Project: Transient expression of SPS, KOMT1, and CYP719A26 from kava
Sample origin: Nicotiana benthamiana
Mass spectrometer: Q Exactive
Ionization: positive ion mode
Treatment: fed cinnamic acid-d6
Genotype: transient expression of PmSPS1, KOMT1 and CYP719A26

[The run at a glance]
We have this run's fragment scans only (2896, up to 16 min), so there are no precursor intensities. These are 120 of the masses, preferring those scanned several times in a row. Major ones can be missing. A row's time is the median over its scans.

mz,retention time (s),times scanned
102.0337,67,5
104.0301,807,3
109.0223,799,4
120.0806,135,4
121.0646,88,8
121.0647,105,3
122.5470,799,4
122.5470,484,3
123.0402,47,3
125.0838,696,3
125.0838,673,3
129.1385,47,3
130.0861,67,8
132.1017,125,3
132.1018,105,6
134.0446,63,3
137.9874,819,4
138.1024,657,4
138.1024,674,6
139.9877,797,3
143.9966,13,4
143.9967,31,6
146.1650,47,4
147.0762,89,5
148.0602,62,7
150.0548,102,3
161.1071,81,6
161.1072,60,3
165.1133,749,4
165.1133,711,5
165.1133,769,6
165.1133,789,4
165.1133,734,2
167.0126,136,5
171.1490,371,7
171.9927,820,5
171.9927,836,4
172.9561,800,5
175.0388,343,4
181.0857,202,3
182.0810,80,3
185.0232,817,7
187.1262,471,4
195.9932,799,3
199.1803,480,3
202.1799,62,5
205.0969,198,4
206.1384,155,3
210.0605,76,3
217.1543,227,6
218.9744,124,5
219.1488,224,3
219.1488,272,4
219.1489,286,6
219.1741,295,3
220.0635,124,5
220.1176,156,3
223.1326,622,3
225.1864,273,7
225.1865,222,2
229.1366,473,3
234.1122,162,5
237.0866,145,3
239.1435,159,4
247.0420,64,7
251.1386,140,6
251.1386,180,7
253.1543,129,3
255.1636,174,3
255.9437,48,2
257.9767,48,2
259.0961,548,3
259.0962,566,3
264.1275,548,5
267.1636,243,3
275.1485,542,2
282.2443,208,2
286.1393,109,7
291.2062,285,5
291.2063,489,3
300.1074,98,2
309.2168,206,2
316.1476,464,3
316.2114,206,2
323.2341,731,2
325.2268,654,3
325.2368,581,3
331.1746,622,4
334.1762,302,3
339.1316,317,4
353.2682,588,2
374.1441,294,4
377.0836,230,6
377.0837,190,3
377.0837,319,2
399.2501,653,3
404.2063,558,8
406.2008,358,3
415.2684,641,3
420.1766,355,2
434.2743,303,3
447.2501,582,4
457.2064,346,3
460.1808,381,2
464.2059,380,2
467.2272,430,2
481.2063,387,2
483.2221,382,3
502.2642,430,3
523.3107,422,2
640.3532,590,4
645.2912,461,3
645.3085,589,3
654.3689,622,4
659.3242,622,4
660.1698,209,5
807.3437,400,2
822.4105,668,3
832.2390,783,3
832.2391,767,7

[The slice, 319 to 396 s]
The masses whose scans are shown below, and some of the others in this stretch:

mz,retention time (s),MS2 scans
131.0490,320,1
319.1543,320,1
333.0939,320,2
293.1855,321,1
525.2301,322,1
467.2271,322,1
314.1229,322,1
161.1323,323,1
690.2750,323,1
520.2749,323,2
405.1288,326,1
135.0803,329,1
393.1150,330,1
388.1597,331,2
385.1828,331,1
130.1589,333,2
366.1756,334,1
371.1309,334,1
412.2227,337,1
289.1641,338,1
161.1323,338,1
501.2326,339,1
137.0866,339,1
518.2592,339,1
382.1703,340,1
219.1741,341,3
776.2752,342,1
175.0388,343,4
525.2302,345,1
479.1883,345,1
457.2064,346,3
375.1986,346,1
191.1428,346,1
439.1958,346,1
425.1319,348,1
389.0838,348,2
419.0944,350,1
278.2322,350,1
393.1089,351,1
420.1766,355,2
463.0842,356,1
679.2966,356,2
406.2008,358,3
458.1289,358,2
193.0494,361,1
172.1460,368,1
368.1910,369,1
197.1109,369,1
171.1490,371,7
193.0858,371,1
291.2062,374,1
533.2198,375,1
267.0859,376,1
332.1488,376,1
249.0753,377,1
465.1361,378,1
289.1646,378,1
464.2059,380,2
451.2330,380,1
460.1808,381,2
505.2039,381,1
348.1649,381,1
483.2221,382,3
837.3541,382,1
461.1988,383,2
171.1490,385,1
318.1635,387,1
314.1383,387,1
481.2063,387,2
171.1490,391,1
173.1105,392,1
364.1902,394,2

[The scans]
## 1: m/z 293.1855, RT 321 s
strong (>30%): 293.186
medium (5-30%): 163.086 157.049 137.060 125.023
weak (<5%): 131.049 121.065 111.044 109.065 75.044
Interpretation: Low-mass fragments fit 137.060 C8H9O2+, 125.023 C6H5O3+, 111.044 C6H7O2+, 109.065 C7H9O+, 75.044 C3H7O2+.

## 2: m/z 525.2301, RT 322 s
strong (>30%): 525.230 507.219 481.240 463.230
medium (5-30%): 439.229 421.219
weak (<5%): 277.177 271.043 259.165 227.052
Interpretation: Ion C24H38NaO11+, likely [M+Na]+ of C24H38O11; structure open.
Peak assignments: 227.052 = C8H12NaO6+; 277.177 = C15H26NaO3+; 421.219 = C21H34NaO7+; 439.229 = C21H36NaO8+ loss of C3H2O3; 463.230 = C23H36NaO8+ loss of CH2O3; 481.240 = C23H38NaO9+ loss of CO2; 507.219 = C24H36NaO10+ loss of H2O; 525.230 = C24H38NaO11+ (precursor)

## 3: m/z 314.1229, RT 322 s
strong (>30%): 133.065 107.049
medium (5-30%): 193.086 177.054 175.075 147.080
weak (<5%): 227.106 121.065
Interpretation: The ion is C14H20NO7+.
Peak assignments: 107.049 = C7H7O+; 121.065 = C8H9O+; 133.065 = C9H9O+; 147.080 = C10H11O+; 175.075 = C11H11O2+; 177.054 = C10H9O3+; 193.086 = C11H13O3+

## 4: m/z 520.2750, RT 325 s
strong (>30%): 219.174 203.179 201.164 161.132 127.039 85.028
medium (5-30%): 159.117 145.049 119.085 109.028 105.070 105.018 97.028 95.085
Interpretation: Comes out with scan 2, and the two masses fit one molecule, C24H38O11, as [M+Na]+ there and [M+NH4]+ here. So this ion is probably C24H42NO11+.
Peak assignments: 85.028 = C4H5O2+; 95.085 = C7H11+; 97.028 = C5H5O2+; 105.018 = C3H5O4+; 105.070 = C8H9+; 109.028 = C6H5O2+; 119.085 = C9H11+; 127.039 = C6H7O3+; 145.049 = C6H9O4+; 159.117 = C12H15+; 161.132 = C12H17+; 201.164 = C15H21+; 203.179 = C15H23+; 219.174 = C15H23O+

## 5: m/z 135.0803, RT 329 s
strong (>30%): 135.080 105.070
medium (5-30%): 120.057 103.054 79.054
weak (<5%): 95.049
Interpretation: The ion is C9H11O+.
Peak assignments: 79.054 = C6H7+ loss of C3H4O; 103.054 = C8H7+ loss of CH4O; 105.070 = C8H9+ loss of CH2O; 120.057 = C8H8O+•; 135.080 = C9H11O+ (precursor)

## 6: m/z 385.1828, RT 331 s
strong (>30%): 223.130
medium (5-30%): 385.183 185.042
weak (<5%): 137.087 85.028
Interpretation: Ion C17H30NaO8+, likely [M+Na]+ of C17H30O8; structure open. Class: Fatty Acyls.
Peak assignments: 85.028 = C4H5O2+; 185.042 = C6H10NaO5+; 223.130 = C11H20NaO3+; 385.183 = C17H30NaO8+ (precursor)

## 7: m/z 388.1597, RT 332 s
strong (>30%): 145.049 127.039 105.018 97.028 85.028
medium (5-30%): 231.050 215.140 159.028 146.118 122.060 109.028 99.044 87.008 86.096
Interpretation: The ion is C17H26NO9+. Class: Organooxygen compounds.
Peak assignments: 85.028 = C4H5O2+; 87.008 = C3H3O3+; 97.028 = C5H5O2+; 99.044 = C5H7O2+; 105.018 = C3H5O4+; 109.028 = C6H5O2+; 127.039 = C6H7O3+; 145.049 = C6H9O4+; 159.028 = C6H7O5+; 231.050 = C9H11O7+

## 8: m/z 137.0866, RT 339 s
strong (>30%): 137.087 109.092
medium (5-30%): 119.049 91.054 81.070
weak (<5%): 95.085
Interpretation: Losses from the precursor: CO to 109.092.

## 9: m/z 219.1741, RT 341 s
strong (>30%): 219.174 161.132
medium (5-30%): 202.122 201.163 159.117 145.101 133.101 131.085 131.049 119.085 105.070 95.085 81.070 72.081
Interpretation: The ion is C15H23O+.
Peak assignments: 81.070 = C6H9+; 95.085 = C7H11+; 105.070 = C8H9+; 119.085 = C9H11+; 131.085 = C10H11+ loss of C5H12O; 133.101 = C10H13+ loss of C5H10O; 145.101 = C11H13+ loss of C4H10O; 159.117 = C12H15+ loss of C3H8O; 161.132 = C12H17+ loss of C3H6O; 201.163 = C15H21+ loss of H2O; 219.174 = C15H23O+ (precursor)

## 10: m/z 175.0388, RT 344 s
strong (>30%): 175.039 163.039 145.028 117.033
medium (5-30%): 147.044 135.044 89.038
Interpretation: The ion is C10H7O3+. Class: Cinnamic acids and derivatives.
Peak assignments: 89.038 = C7H5+ loss of C3H2O3; 117.033 = C8H5O+ loss of C2H2O2; 145.028 = C9H5O2+ loss of CH2O; 147.044 = C9H7O2+ loss of CO; 175.039 = C10H7O3+ (precursor)

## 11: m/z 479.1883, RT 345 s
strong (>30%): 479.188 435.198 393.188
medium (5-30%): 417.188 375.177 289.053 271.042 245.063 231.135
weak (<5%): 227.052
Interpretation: Ion C22H32NaO10+, likely [M+Na]+ of C22H32O10; structure open.
Chance of each structure for C22H32O10 [M+Na]+: 0.16 CC1=CC(=O)CC(C)(C)C1C=CC(C)OC1OC(COC(=O)CC(=O)O)C(O)C(O)C1O (in silico); 0.84 not listed
Peak assignments: 227.052 = C8H12NaO6+; 231.135 = C13H20NaO2+; 245.063 = C8H14NaO7+; 271.042 = C9H12NaO8+; 289.053 = C9H14NaO9+; 375.177 = C19H28NaO6+; 393.188 = C19H30NaO7+ loss of C3H2O3; 417.188 = C21H30NaO7+ loss of CH2O3; 435.198 = C21H32NaO8+ loss of CO2; 479.188 = C22H32NaO10+ (precursor)

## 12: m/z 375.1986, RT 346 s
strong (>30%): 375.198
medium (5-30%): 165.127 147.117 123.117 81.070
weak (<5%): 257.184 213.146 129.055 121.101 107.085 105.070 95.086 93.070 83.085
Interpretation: Formula candidates: C22H31O3S+, score 0.31. Losses from the precursor: C6H10O5 to 213.146. Low-mass fragments fit 165.127 C11H17O+, 147.117 C11H15+, 129.055 C6H9O3+, 123.117 C9H15+, 121.101 C9H13+, 107.085 C8H11+, 105.070 C8H9+, 95.086 C7H11+, 93.070 C7H9+, 83.085 C6H11+, 81.070 C6H9+.

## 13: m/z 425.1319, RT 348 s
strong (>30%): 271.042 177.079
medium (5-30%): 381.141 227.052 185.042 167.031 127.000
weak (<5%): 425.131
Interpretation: Formula candidates: C20H20F3N2O5+, score 0.11.

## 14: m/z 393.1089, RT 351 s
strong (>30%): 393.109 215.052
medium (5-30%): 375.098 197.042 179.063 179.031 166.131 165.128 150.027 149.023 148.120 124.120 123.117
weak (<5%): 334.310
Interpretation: Losses from the precursor: H2O to 375.098. Low-mass fragments fit 123.117 C9H15+.

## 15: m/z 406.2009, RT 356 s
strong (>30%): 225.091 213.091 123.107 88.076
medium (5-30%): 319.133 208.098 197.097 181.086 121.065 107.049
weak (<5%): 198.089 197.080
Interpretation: Ion C25H28NO4+, likely [M+H]+ of C25H27NO4; structure open.
Peak assignments: 88.076 = C4H10NO+; 107.049 = C7H7O+; 121.065 = C8H9O+; 181.086 = C10H13O3+; 197.097 = C14H13O+; 213.091 = C14H13O2+; 225.091 = C15H13O2+; 319.133 = C21H19O3+ loss of C4H9NO

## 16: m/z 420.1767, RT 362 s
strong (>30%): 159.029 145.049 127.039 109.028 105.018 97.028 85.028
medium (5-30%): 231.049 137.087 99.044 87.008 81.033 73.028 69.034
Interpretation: Formula candidates: C20H26N3O7+, score 0.13. Low-mass fragments fit 159.029 C6H7O5+, 145.049 C6H9O4+, 127.039 C6H7O3+, 109.028 C6H5O2+, 105.018 C3H5O4+, 99.044 C5H7O2+, 97.028 C5H5O2+, 87.008 C3H3O3+, 85.028 C4H5O2+, 81.033 C5H5O+, 73.028 C3H5O2+, 69.034 C4H5O+.

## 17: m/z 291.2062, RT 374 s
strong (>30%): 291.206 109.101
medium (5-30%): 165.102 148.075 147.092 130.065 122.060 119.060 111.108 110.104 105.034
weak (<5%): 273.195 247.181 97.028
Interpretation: Ion C17H27N2O2+, likely [M+H]+ of C17H26N2O2; structure open.
Peak assignments: 97.028 = C5H5O2+; 105.034 = C7H5O+; 109.101 = C8H13+; 119.060 = C7H7N2+; 122.060 = C7H8NO+; 130.065 = C9H8N+; 147.092 = C9H11N2+; 148.075 = C9H10NO+; 165.102 = C9H13N2O+; 247.181 = C15H23N2O+ loss of C2H4O; 273.195 = C17H25N2O+ loss of H2O; 291.206 = C17H27N2O2+ (precursor)

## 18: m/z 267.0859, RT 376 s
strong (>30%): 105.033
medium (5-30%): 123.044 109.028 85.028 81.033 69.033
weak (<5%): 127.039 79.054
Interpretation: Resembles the [M+H]+ spectrum of 4,6-O-Benzylidene-D-glucopyranose (OC1OC2COC(c3ccccc3)OC2C(O)C1O, m/z 269.1020); the precursor differs by -H2. Likely C13H14O6, observed as [M+H]+. The formula is firmer than the structure.
Peak assignments: 69.033 = C4H5O+; 79.054 = C6H7+; 81.033 = C5H5O+; 85.028 = C4H5O2+; 105.033 = C7H5O+; 127.039 = C6H7O3+

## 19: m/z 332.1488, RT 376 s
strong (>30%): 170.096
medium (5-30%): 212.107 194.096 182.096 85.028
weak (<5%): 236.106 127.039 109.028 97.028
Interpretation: Ion C18H22NO5+, likely [M+H]+ of C18H21NO5; structure open.
Chance of each structure for C18H21NO5 [M+H]+: 0.17 OCC1OC(Nc2ccc(-c3ccccc3)cc2)C(O)C(O)C1O (in silico); 0.83 not listed
Peak assignments: 85.028 = C4H5O2+; 97.028 = C5H5O2+; 127.039 = C6H7O3+; 170.096 = C12H12N+; 182.096 = C13H12N+; 194.096 = C14H12N+; 212.107 = C14H14NO+

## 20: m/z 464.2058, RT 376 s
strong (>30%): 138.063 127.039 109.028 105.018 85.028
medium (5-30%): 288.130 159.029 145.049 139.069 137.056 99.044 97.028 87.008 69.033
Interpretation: Low-mass fragments fit 159.029 C6H7O5+, 145.049 C6H9O4+, 127.039 C6H7O3+, 109.028 C6H5O2+, 105.018 C3H5O4+, 99.044 C5H7O2+, 97.028 C5H5O2+, 87.008 C3H3O3+, 85.028 C4H5O2+, 69.033 C4H5O+.

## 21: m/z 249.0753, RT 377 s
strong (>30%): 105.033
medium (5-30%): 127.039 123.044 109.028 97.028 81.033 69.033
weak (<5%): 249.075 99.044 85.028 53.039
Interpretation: Appears at about the same time as scan 18, and together they fit one molecule, C13H14O6, as [M+H]+ there and [M+H-H2O]+ here. The ion is then C13H13O5+.
Chance of each structure: 0.09 vacciniin, O=C(OCC1OC(O)C(O)C(O)C1O)c1ccccc1 as [M+H-2H2O]+; 0.08 O=C(OC1COC2C(O)C(O)OC12)c1ccccc1 as [M+H-H2O]+; 0.07 O=C(OC1C(O)C2COC(O2)C1O)c1ccccc1 as [M+H-H2O]+; 0.05 O=C(OC1COC2C(=O)COC12)c1ccccc1 as [M+H]+; 0.71 not listed
Peak assignments: 53.039 = C4H5+; 69.033 = C4H5O+; 81.033 = C5H5O+; 97.028 = C5H5O2+; 99.044 = C5H7O2+; 105.033 = C7H5O+; 109.028 = C6H5O2+; 123.044 = C7H7O2+; 127.039 = C6H7O3+; 249.075 = C13H13O5+ (precursor)

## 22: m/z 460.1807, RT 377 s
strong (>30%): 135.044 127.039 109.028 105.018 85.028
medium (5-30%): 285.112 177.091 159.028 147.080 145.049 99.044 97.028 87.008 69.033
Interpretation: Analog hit: a known compound | Cc1cc(OC2OC(COC(=O)CC(=O)O)C(O)C(O)C2O)c(C(C)C)cc1O | [M+NH4]+ | delta +27.9949 | +CO. That gives C20H26O11 ([M+NH4]+). Treat the relationship as a lead only.
Peak assignments: 69.033 = C4H5O+; 85.028 = C4H5O2+; 87.008 = C3H3O3+; 97.028 = C5H5O2+; 99.044 = C5H7O2+; 105.018 = C3H5O4+; 109.028 = C6H5O2+; 127.039 = C6H7O3+; 145.049 = C6H9O4+; 159.028 = C6H7O5+; 177.091 = C11H13O2+

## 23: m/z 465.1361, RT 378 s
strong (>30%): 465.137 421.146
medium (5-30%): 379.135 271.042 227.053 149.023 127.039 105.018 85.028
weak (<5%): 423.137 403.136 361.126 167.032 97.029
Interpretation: Comes out with scan 22, and together they fit one molecule, C20H26O11, as [M+NH4]+ there and [M+Na]+ here. So this ion is probably C20H26NaO11+.
Chance of each structure for C20H26O11 [M+Na]+: 0.18 CC=Cc1cc(OC)c(OC2OC(COC(=O)CC(=O)O)C(O)C(O)C2O)c(OC)c1 (in silico); 0.82 not listed
Peak assignments: 85.028 = C4H5O2+; 97.029 = C5H5O2+; 105.018 = C3H5O4+; 127.039 = C6H7O3+; 149.023 = C8H5O3+; 167.032 = C6H8NaO4+; 227.053 = C8H12NaO6+; 271.042 = C9H12NaO8+; 361.126 = C17H22NaO7+; 379.135 = C17H24NaO8+ loss of C3H2O3; 403.136 = C19H24NaO8+ loss of CH2O3; 421.146 = C19H26NaO9+ loss of CO2; 465.137 = C20H26NaO11+ (precursor)

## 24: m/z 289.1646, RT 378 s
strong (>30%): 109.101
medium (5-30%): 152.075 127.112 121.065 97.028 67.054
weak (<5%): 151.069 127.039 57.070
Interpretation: The ion is C14H25O6+.
Peak assignments: 57.070 = C4H9+; 67.054 = C5H7+; 97.028 = C5H5O2+; 109.101 = C8H13+; 121.065 = C8H9O+; 127.112 = C8H15O+

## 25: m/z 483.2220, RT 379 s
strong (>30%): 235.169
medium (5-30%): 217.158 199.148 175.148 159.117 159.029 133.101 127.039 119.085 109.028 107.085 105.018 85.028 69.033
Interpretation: The ion is C24H35O10+. Class: Prenol lipids.
Peak assignments: 69.033 = C4H5O+; 85.028 = C4H5O2+; 105.018 = C3H5O4+; 107.085 = C8H11+; 109.028 = C6H5O2+; 119.085 = C9H11+; 127.039 = C6H7O3+; 133.101 = C10H13+; 159.029 = C6H7O5+; 159.117 = C12H15+; 175.148 = C13H19+; 199.148 = C15H19+; 217.158 = C15H21O+; 235.169 = C15H23O2+

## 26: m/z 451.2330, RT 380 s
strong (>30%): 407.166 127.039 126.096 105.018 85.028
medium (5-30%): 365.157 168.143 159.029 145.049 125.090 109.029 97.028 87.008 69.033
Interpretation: Formula candidates: C24H35O8+, score 0.13. Low-mass fragments fit 159.029 C6H7O5+, 145.049 C6H9O4+, 127.039 C6H7O3+, 109.029 C6H5O2+, 105.018 C3H5O4+, 97.028 C5H5O2+, 87.008 C3H3O3+, 85.028 C4H5O2+, 69.033 C4H5O+.

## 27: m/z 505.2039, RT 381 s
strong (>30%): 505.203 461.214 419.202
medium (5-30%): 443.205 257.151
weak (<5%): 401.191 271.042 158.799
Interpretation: Ion C24H34NaO10+, likely [M+Na]+ of C24H34O10; structure open. Class: Prenol lipids.
Peak assignments: 257.151 = C15H22NaO2+; 419.202 = C21H32NaO7+ loss of C3H2O3; 461.214 = C23H34NaO8+ loss of CO2; 505.203 = C24H34NaO10+ (precursor)

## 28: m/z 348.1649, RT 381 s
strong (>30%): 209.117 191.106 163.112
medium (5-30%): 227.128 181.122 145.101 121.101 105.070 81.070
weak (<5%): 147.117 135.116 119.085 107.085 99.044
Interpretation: Ion C15H26NO8+, likely [M+NH4]+ of C15H22O8; structure open.
Peak assignments: 81.070 = C6H9+; 99.044 = C5H7O2+; 105.070 = C8H9+; 107.085 = C8H11+; 121.101 = C9H13+; 135.116 = C10H15+; 145.101 = C11H13+; 163.112 = C11H15O+; 181.122 = C11H17O2+; 191.106 = C12H15O2+; 209.117 = C12H17O3+; 227.128 = C12H19O4+

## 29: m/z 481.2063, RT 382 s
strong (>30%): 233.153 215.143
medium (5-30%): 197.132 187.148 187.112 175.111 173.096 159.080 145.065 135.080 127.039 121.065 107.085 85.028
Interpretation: The ion is C24H33O10+. Class: Prenol lipids.
Peak assignments: 85.028 = C4H5O2+; 107.085 = C8H11+; 121.065 = C8H9O+; 127.039 = C6H7O3+; 135.080 = C9H11O+; 145.065 = C10H9O+; 159.080 = C11H11O+; 173.096 = C12H13O+; 175.111 = C12H15O+; 187.112 = C13H15O+; 187.148 = C14H19+; 197.132 = C15H17+; 215.143 = C15H19O+; 233.153 = C15H21O2+

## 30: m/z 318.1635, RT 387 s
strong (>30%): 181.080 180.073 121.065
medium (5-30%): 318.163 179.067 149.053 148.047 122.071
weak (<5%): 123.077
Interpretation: Low-mass fragments fit 122.071 C6H8N3+, 121.065 C8H9O+.

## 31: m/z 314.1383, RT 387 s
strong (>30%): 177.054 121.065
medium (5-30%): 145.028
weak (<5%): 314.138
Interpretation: [M+H]+ of feruloyltyramine (C18H19NO4); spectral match. c1(O)ccc(CCNC(=O)C=Cc2ccc(O)c(OC)c2)cc1. (Benzenoids / Phenols).
Peak assignments: 121.065 = C8H9O+ (*CCc1ccc(O)cc1); 145.028 = C9H5O2+; 177.054 = C10H9O3+ feruloyl acylium; 314.138 = C18H20NO4+ (precursor)

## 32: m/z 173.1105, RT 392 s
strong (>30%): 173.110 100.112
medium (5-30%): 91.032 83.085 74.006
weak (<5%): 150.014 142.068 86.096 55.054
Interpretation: Ion C8H17N2S+, likely [M+H]+ of C8H16N2S; structure open. Class: Thioureas.
Chance of each structure for C8H16N2S [M+H]+: 0.44 1-cyclohexyl-3-methylthiourea, CNC(=S)NC1CCCCC1; 0.56 not listed
Peak assignments: 55.054 = C4H7+; 74.006 = C2H4NS+ loss of C6H13N; 83.085 = C6H11+ loss of C2H6N2S; 86.096 = C5H12N+ loss of C3H5NS; 91.032 = C2H7N2S+ loss of C6H10; 100.112 = C6H14N+ loss of C2H3NS; 142.068 = C7H12NS+ loss of CH5N; 173.110 = C8H17N2S+ (precursor)

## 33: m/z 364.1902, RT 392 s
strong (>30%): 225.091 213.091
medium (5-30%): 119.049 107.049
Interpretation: The ion is C23H26NO3+. Class: Benzene and substituted derivatives.
Peak assignments: 107.049 = C7H7O+; 119.049 = C8H7O+; 213.091 = C14H13O2+; 225.091 = C15H13O2+

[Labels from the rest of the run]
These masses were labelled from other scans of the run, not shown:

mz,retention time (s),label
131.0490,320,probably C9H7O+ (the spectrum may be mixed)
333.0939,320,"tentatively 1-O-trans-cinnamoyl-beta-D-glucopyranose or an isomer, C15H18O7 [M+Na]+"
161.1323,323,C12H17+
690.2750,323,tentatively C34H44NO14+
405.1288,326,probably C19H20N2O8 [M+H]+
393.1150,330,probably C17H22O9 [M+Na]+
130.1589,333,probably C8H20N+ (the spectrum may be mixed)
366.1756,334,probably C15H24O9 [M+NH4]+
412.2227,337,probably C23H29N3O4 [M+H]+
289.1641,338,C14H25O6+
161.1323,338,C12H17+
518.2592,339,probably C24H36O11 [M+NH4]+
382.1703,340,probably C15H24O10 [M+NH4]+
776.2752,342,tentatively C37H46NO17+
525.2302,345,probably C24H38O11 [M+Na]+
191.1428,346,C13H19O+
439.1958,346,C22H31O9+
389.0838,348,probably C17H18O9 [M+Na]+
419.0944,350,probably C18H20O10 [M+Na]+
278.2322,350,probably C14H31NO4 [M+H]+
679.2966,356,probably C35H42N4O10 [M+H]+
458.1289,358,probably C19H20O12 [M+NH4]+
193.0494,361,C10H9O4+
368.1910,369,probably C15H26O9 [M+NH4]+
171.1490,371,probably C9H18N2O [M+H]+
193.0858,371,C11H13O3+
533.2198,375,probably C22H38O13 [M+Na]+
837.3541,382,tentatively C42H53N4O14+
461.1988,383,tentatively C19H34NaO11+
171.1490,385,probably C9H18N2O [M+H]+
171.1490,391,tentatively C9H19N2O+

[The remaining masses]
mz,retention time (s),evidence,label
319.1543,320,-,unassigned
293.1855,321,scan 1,unassigned
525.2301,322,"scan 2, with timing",probably [M+Na]+ of the molecule that gives 520.2749 (C24H38O11)
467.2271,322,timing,probably [M+H-2H2O]+ of the molecule that gives 520.2749 (C24H38O11)
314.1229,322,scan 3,C14H20NO7+
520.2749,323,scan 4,probably C24H38O11 [M+NH4]+
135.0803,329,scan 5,C9H11O+
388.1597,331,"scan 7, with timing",probably [M+NH4]+ of the molecule that gives 393.1150 (C17H22O9)
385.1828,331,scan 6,probably C17H30O8 [M+Na]+
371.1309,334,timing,probably [M+Na]+ of the molecule that gives 366.1756 (C15H24O9)
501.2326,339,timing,probably [M+H]+ of the molecule that gives 518.2592 (C24H36O11)
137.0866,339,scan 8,unassigned
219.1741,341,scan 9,C15H23O+
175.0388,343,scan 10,C10H7O3+
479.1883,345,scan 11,probably C22H32O10 [M+Na]+
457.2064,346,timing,probably [M+H]+ of the molecule that gives 479.1883 (C22H32O10)
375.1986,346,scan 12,unassigned
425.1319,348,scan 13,unassigned
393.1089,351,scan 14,unassigned
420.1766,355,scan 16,unassigned
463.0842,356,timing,probably [M+Na]+ of the molecule that gives 458.1289 (C19H20O12)
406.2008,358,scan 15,probably C25H27NO4 [M+H]+
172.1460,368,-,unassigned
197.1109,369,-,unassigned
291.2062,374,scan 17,probably C17H26N2O2 [M+H]+
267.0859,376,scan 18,probably C13H14O6 [M+H]+
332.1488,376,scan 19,probably C18H21NO5 [M+H]+
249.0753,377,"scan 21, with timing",probably [M+H-H2O]+ of the molecule that gives 267.0859 (C13H14O6)
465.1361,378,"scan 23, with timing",probably [M+Na]+ of the molecule that gives 460.1808 (C20H26O11)
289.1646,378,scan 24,C14H25O6+
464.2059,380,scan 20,unassigned
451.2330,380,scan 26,unassigned
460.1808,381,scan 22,probably C20H26O11 [M+NH4]+
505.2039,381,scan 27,probably C24H34O10 [M+Na]+
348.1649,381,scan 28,probably C15H22O8 [M+NH4]+
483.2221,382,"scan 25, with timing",probably [M+H]+ of the molecule that gives 505.2039 (C24H34O10)
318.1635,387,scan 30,unassigned
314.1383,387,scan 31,"putatively feruloyltyramine, C18H19NO4 [M+H]+"
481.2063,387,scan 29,C24H33O10+
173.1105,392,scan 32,probably C8H16N2S [M+H]+
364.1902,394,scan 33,C23H26NO3+

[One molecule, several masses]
- At 323 s, 3 masses probably come from one molecule, C24H38O11: 520.2749 [M+NH4]+, 525.2301 [M+Na]+ and 467.2271 [M+H-2H2O]+.
- At 330 s, 2 masses probably come from one molecule, C17H22O9: 393.1150 [M+Na]+ and 388.1597 [M+NH4]+.
- At 334 s, 2 masses probably come from one molecule, C15H24O9: 366.1756 [M+NH4]+ and 371.1309 [M+Na]+.
- At 339 s, 2 masses probably come from one molecule, C24H36O11: 518.2592 [M+NH4]+ and 501.2326 [M+H]+.
- At 345 s, 2 masses probably come from one molecule, C22H32O10: 479.1883 [M+Na]+ and 457.2064 [M+H]+.
- At 358 s, 2 masses probably come from one molecule, C19H20O12: 458.1289 [M+NH4]+ and 463.0842 [M+Na]+.
- At 376 s, 2 masses probably come from one molecule, C13H14O6: 267.0859 [M+H]+ and 249.0753 [M+H-H2O]+.
- At 381 s, 2 masses probably come from one molecule, C20H26O11: 460.1808 [M+NH4]+ and 465.1361 [M+Na]+.
- At 381 s, 2 masses probably come from one molecule, C24H34O10: 505.2039 [M+Na]+ and 483.2221 [M+H]+.